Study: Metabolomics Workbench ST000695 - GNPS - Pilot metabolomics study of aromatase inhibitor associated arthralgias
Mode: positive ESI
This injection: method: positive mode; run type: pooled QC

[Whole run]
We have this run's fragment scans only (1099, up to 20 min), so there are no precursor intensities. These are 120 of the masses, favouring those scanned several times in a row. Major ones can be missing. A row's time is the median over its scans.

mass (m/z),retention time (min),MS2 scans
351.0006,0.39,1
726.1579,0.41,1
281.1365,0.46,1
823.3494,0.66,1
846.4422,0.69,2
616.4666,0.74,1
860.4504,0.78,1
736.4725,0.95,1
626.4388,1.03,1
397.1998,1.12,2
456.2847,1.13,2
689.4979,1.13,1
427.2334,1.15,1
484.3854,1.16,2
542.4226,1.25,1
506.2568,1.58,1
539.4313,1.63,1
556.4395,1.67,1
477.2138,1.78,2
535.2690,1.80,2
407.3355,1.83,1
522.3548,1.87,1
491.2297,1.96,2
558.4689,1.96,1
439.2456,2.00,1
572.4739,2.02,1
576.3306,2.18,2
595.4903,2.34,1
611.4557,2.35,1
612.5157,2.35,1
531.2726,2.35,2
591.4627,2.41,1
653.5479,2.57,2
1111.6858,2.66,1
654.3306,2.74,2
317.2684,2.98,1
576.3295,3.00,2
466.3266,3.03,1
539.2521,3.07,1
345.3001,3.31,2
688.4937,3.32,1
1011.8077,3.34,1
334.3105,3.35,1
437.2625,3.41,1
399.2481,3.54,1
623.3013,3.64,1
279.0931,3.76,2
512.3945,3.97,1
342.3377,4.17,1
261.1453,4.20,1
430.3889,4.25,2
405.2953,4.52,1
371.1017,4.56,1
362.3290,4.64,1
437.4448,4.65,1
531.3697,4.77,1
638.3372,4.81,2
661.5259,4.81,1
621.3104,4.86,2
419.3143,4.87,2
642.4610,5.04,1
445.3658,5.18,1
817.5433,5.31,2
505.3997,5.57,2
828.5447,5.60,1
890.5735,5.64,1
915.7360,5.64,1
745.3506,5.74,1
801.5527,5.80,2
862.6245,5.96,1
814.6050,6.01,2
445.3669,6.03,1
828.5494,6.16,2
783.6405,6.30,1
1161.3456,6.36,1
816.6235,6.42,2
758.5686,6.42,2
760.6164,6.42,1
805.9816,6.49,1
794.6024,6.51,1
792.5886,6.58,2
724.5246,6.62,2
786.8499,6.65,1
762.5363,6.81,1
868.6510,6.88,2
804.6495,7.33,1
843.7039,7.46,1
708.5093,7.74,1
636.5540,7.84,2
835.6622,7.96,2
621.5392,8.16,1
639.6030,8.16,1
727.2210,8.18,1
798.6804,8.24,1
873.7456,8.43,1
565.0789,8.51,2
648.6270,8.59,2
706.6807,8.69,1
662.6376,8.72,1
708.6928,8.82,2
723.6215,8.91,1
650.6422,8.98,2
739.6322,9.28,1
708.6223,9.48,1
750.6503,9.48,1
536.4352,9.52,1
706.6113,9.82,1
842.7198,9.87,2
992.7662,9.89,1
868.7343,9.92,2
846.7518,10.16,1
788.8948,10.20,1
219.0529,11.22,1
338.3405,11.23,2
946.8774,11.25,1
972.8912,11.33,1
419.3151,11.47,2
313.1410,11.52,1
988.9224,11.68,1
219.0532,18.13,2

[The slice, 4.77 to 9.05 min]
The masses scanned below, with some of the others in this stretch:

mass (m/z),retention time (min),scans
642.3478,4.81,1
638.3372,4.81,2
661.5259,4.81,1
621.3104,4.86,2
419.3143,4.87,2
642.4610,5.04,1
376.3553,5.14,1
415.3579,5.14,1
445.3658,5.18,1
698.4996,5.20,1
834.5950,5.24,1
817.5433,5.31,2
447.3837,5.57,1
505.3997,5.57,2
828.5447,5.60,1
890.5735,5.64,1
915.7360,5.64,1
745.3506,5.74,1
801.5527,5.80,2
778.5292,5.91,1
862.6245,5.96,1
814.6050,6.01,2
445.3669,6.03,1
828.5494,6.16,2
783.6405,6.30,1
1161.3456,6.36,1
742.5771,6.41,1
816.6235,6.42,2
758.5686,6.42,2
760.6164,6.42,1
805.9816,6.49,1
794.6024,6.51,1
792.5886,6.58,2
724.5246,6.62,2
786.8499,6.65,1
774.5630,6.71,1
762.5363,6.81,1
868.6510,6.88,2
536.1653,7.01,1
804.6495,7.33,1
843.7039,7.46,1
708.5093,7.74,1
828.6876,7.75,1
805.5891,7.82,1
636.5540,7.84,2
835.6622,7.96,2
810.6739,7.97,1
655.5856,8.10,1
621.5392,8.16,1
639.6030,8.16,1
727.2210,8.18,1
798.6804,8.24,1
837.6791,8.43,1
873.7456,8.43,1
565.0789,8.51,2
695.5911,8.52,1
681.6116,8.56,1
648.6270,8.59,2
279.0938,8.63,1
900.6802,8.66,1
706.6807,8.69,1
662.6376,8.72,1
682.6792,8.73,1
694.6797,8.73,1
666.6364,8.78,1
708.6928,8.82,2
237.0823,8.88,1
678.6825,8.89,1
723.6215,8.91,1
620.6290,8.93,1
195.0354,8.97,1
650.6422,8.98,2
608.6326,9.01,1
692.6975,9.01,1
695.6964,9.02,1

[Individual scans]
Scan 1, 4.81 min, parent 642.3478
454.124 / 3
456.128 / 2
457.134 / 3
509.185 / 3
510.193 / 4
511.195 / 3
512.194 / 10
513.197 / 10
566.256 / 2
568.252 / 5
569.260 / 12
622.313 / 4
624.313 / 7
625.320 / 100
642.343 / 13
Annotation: Unknown.

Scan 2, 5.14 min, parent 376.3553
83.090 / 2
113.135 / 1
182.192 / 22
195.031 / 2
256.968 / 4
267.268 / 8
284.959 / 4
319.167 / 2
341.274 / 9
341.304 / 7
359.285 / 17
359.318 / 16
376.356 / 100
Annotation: Ion formula probably C25H46NO+.

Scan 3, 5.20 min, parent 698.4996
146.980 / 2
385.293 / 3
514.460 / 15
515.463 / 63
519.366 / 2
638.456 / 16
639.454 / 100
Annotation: Tentative formulas, best first: C42H68NO7+ 0.13.

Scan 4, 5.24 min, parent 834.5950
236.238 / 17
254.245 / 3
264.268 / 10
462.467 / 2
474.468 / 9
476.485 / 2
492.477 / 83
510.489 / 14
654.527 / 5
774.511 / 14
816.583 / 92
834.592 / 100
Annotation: Tentatively the lipid Hex2Cer 32:1;O2 (C44H83NO13, [M+H]+). Estimated probability 0.57.
Peaks:
236.238: C16H30N+
264.268: C18H34N+
474.468: C32H60NO+
492.477: C32H62NO2+
510.489: C32H64NO3+
654.527: C38H72NO7+ (C6H12O6 lost)
774.511: C41H74O13+•
816.583: C44H82NO12+ (H2O lost)
834.592: C44H84NO13+ (precursor)

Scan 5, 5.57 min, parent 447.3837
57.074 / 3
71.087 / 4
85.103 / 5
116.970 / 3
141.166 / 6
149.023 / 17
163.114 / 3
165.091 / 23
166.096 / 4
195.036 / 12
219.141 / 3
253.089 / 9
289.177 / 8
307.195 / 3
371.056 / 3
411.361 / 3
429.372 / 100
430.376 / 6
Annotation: [M+H]+ of C29H50O3; a weak lead is Tocopherylquinone, CC1=C(C)C(=O)C(CCC(C)(O)CCCC(C)CCCC(C)CCCC(C)C)=C(C)C1=O or something close to it. This scan alone may not settle the call. Estimated probability 0.50.
Peaks:
165.091: C10H13O2+
429.372: C29H49O2+ (H2O lost)
Chance of each structure for C29H50O3 [M+H]+:
Tocopherylquinone, CC1=C(C)C(=O)C(CCC(C)(O)CCCC(C)CCCC(C)CCCC(C)C)=C(C)C1=O, p=0.28
Cc1c(C)c2c(c(C)c1O)CCC(C)(CCCC(C)CCCC(C)CCCC(C)(C)O)O2, p=0.17
Cc1c(O)c(C)c2c(c1CO)OC(C)(CCCC(C)CCCC(C)CCCC(C)C)CC2, p=0.07
Cc1c(C)c2c(c(C)c1O)CCC(C)(CCCC(C)CC(O)CC(C)CCCC(C)C)O2, p=0.07
13-hydroxy-alpha-tocopherol, Cc1c(C)c2c(c(C)c1O)CCC(C)(CCCC(C)CCCC(C)CCCC(C)CO)O2, p=0.04
none of these, p=0.37

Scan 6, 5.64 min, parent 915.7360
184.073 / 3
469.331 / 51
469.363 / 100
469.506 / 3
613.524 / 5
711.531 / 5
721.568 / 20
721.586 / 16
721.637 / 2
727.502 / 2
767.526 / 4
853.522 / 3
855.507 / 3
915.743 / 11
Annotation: Comes out with scan 5, and the two masses fit one molecule, C29H50O3, as [M+H]+ there and [2M+Na]+ here. So this ion is probably C58H100NaO6+.
Peaks:
469.363: C29H50NaO3+
613.524: C40H69O4+
915.743: C58H100NaO6+ (precursor)

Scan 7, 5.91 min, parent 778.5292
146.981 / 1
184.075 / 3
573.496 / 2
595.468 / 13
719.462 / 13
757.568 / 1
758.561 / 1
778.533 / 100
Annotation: Ion formula probably C42H78NNaO8P+. Estimated probability 0.51.
Peaks:
146.981: C2H5NaO4P+
719.462: C39H69NaO8P+ (C3H9N lost)
778.533: C42H78NNaO8P+ (precursor)

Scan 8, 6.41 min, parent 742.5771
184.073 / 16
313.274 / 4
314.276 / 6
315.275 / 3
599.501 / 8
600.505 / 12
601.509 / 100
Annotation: Tentatively the lipid PC O-34:3 (C42H80NO7P, [M+H]+). This scan alone may not settle the call. Estimated probability 0.54.
Peaks:
184.073: C5H15NO4P+
599.501: C39H67O4+

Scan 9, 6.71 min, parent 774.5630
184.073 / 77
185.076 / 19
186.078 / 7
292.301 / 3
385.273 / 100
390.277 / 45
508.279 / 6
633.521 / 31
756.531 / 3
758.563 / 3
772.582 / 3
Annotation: Tentatively the lipid PS O-36:2 (C42H80NO9P, [M+H]+). Estimated probability 0.65.
Peaks:
184.073: C5H15NO4P+
390.277: C20H41NO4P+
633.521: C36H74O6P+ (C6H7NO3 lost)

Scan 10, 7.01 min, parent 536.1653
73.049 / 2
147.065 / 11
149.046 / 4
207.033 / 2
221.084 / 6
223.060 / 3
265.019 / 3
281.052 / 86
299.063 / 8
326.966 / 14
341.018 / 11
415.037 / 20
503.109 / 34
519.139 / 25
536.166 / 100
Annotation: Likely siloxane background ion. Estimated probability 0.95.

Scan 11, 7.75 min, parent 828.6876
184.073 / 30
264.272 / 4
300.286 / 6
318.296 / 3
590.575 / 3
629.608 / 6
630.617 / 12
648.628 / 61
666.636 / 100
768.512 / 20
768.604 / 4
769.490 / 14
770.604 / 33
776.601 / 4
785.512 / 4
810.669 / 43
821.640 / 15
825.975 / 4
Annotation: Tentatively the lipid HexCer 42:1;O3 (C48H93NO9, [M+H]+). Estimated probability 0.53.
Peaks:
629.608: C39H81O5+ (C9H13NO4 lost)
630.617: C42H80NO2+ (C6H14O7 lost)
648.628: C42H82NO3+ (C6H12O6 lost)
666.636: C42H84NO4+ (C6H10O5 lost)

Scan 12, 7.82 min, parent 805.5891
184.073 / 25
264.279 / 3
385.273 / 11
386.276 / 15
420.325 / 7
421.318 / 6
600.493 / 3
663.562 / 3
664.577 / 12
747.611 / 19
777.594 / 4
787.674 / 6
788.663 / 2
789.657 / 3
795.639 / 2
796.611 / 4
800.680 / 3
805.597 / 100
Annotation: Ion formula probably C47H83NO7P+. The selected precursor is its M+1 isotope peak. Estimated probability 0.76.

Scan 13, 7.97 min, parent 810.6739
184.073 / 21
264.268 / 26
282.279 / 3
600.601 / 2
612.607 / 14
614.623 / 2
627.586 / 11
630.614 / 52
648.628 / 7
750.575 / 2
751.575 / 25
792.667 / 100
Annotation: Tentatively the lipid HexCer 42:2;O2 (C48H91NO8, [M+H]+). Estimated probability 0.55.
Peaks:
264.268: C18H34N+
612.607: C42H78NO+ (C6H14O7 lost)
630.614: C46H78+•
648.628: C42H82NO3+ (C6H10O5 lost)
792.667: C48H90NO7+ (H2O lost)

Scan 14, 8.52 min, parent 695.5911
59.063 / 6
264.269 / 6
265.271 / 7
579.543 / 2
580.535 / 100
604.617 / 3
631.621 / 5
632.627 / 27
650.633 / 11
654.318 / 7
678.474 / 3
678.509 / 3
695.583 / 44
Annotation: Ion formula probably C41H79N2O6+. This ion alone may not settle the call. Estimated probability 0.60.
Peaks:
264.269: C18H34N+
580.535: C39H68N2O+•

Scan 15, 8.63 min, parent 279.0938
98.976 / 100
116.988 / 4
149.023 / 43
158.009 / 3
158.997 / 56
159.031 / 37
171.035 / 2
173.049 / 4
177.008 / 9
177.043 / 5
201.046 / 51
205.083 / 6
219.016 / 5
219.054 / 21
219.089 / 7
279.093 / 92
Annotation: Composition C18H16OP+; not identified further. Much of the strong signal is not assigned to this ion.

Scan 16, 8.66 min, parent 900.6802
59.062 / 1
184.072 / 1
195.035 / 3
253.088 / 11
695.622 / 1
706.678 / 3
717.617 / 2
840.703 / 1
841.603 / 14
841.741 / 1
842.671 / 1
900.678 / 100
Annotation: C52H96NNaO7P+; most likely C52H96NO7P as [M+Na]+. No structure assigned. Estimated probability 0.74. Class: Glycerophospholipids.
Peaks:
253.088: C16H13O3+
841.603: C49H87NaO7P+ (C3H9N lost)
900.678: C52H96NNaO7P+ (precursor)

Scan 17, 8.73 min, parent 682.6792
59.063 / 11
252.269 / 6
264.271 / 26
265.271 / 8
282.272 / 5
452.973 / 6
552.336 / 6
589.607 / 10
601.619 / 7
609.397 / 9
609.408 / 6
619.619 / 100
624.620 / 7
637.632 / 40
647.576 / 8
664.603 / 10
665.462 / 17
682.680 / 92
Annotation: Tentative formulas, best first: C47H88NO+ 0.39.

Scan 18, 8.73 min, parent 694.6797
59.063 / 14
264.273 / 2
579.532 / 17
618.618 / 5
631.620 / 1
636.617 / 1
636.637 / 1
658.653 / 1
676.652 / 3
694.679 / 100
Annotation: Likely inorganic or metal-containing ion. Estimated probability 0.80.

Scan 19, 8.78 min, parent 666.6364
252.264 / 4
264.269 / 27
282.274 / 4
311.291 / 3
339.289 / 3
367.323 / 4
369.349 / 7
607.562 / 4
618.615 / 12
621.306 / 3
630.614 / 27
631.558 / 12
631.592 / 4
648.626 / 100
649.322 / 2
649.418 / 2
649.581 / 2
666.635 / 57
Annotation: Tentatively the lipid Cer 42:1;O3 (C42H83NO4, [M+H]+). This spectrum alone may not be enough to confirm it. Estimated probability 0.55.
Peaks:
264.269: C18H34N+
367.323: C23H43O3+
618.615: C41H80NO2+ (CH4O2 lost)
648.626: C42H82NO3+ (H2O lost)
666.635: C42H84NO4+ (precursor)

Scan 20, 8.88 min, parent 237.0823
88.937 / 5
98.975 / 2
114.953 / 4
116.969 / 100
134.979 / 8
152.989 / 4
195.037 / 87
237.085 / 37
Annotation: Likely inorganic or metal-containing ion. Estimated probability 0.93.

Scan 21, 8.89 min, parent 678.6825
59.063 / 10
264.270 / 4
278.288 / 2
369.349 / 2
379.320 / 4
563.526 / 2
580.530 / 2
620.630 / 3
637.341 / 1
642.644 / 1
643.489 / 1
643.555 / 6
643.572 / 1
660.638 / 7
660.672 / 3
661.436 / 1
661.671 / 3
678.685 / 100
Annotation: Likely inorganic or metal-containing ion. This scan alone may not settle the call. Estimated probability 0.78.

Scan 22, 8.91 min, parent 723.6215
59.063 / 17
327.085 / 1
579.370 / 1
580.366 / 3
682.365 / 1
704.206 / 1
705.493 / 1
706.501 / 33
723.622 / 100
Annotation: Ion formula probably C43H83N2O6+. This ion alone may not settle the call.

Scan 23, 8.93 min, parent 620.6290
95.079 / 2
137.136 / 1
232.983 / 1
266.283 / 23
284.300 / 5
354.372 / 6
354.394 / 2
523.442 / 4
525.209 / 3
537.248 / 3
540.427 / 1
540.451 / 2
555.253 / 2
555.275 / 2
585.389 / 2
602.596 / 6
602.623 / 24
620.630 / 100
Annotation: Neutral losses: H2O to 602.623. Tentative formulas, best first: C41H82NO2+ 0.34.

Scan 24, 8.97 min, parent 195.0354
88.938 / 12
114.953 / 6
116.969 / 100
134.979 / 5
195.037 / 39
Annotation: Likely inorganic or metal-containing ion. Estimated probability 0.80.

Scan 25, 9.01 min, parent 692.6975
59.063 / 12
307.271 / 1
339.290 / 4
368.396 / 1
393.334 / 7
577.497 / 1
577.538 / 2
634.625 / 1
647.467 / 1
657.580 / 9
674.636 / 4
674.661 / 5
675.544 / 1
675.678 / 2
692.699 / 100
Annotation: Ion formula probably C44H90N3O2+. This ion alone may not settle the call.

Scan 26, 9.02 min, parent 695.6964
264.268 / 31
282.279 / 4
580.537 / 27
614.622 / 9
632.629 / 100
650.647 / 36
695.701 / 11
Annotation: Ion formula probably C44H91N2O3+.

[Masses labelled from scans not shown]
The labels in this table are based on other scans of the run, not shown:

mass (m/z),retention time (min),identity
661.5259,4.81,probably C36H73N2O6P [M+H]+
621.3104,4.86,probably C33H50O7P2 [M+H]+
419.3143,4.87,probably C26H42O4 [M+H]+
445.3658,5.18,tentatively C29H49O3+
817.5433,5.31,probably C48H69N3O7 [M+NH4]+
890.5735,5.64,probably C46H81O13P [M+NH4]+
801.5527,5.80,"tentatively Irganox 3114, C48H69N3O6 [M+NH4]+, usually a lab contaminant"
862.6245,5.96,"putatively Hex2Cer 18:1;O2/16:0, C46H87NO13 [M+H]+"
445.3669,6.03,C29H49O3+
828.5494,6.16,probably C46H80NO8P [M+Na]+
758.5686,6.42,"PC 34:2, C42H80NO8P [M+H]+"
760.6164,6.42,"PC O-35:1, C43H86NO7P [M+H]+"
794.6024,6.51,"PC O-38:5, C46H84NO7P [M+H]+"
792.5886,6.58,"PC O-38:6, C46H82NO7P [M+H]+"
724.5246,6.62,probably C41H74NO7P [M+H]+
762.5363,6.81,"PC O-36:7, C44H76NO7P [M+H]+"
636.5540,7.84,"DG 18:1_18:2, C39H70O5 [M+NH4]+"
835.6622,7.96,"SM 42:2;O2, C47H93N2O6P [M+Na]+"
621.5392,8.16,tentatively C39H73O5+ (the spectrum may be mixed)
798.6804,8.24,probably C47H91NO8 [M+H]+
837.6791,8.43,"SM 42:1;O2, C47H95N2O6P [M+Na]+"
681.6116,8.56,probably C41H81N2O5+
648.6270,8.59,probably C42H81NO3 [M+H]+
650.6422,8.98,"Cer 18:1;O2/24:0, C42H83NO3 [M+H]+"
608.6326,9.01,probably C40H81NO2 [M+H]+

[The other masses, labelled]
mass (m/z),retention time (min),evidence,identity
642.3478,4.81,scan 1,not assigned
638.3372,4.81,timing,probably [M+NH4]+ of the molecule that gives 621.3104 (C33H50O7P2)
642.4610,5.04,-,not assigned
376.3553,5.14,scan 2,tentatively C25H46NO+
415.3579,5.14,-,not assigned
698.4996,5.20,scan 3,not assigned
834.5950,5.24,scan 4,"tentatively Hex2Cer 32:1;O2, C44H83NO13 [M+H]+"
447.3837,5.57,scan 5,"tentatively Tocopherylquinone or an isomer, C29H50O3 [M+H]+"
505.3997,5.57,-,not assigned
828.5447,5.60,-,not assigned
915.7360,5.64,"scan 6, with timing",probably [2M+Na]+ of the molecule that gives 447.3837 (tentatively Tocopherylquinone or an isomer)
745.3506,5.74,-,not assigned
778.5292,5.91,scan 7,tentatively C42H78NNaO8P+
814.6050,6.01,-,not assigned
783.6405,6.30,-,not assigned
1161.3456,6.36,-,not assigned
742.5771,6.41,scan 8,"tentatively PC O-34:3, C42H80NO7P [M+H]+"
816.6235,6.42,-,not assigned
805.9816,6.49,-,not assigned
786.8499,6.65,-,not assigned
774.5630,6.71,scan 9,"tentatively PS O-36:2, C42H80NO9P [M+H]+"
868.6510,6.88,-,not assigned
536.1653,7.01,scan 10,probably a siloxane background ion
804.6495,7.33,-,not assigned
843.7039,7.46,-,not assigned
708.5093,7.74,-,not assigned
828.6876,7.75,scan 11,"tentatively HexCer 42:1;O3, C48H93NO9 [M+H]+"
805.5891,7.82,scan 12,perhaps an isotope peak of C47H83NO7P+
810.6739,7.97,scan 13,"tentatively HexCer 42:2;O2, C48H91NO8 [M+H]+"
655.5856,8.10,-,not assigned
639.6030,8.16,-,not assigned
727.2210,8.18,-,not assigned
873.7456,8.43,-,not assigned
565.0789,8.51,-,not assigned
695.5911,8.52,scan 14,tentatively C41H79N2O6+
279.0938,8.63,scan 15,probably C18H16OP+ (the spectrum may be mixed)
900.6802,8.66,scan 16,probably C52H96NO7P [M+Na]+
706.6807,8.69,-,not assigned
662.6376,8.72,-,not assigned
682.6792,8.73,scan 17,not assigned
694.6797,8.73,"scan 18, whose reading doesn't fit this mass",not assigned
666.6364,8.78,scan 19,"tentatively Cer 42:1;O3, C42H83NO4 [M+H]+"
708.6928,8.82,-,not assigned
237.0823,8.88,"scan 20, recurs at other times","probably an inorganic or metal-containing ion (perhaps background, or a peak's tail)"
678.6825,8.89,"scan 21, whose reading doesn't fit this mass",not assigned
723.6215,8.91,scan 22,tentatively C43H83N2O6+
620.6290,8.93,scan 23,not assigned
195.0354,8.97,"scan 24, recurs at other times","probably an inorganic or metal-containing ion (perhaps background, or a peak's tail)"
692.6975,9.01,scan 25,tentatively C44H90N3O2+
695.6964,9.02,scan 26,tentatively C44H91N2O3+

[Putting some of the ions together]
- At 4.86 min, 2 masses probably come from one molecule, C33H50O7P2: 621.3104 [M+H]+ and 638.3372 [M+NH4]+.
- At 5.57 min, 2 masses probably come from one molecule, tentatively Tocopherylquinone or an isomer (C29H50O3): 447.3837 [M+H]+ and 915.7360 [2M+Na]+.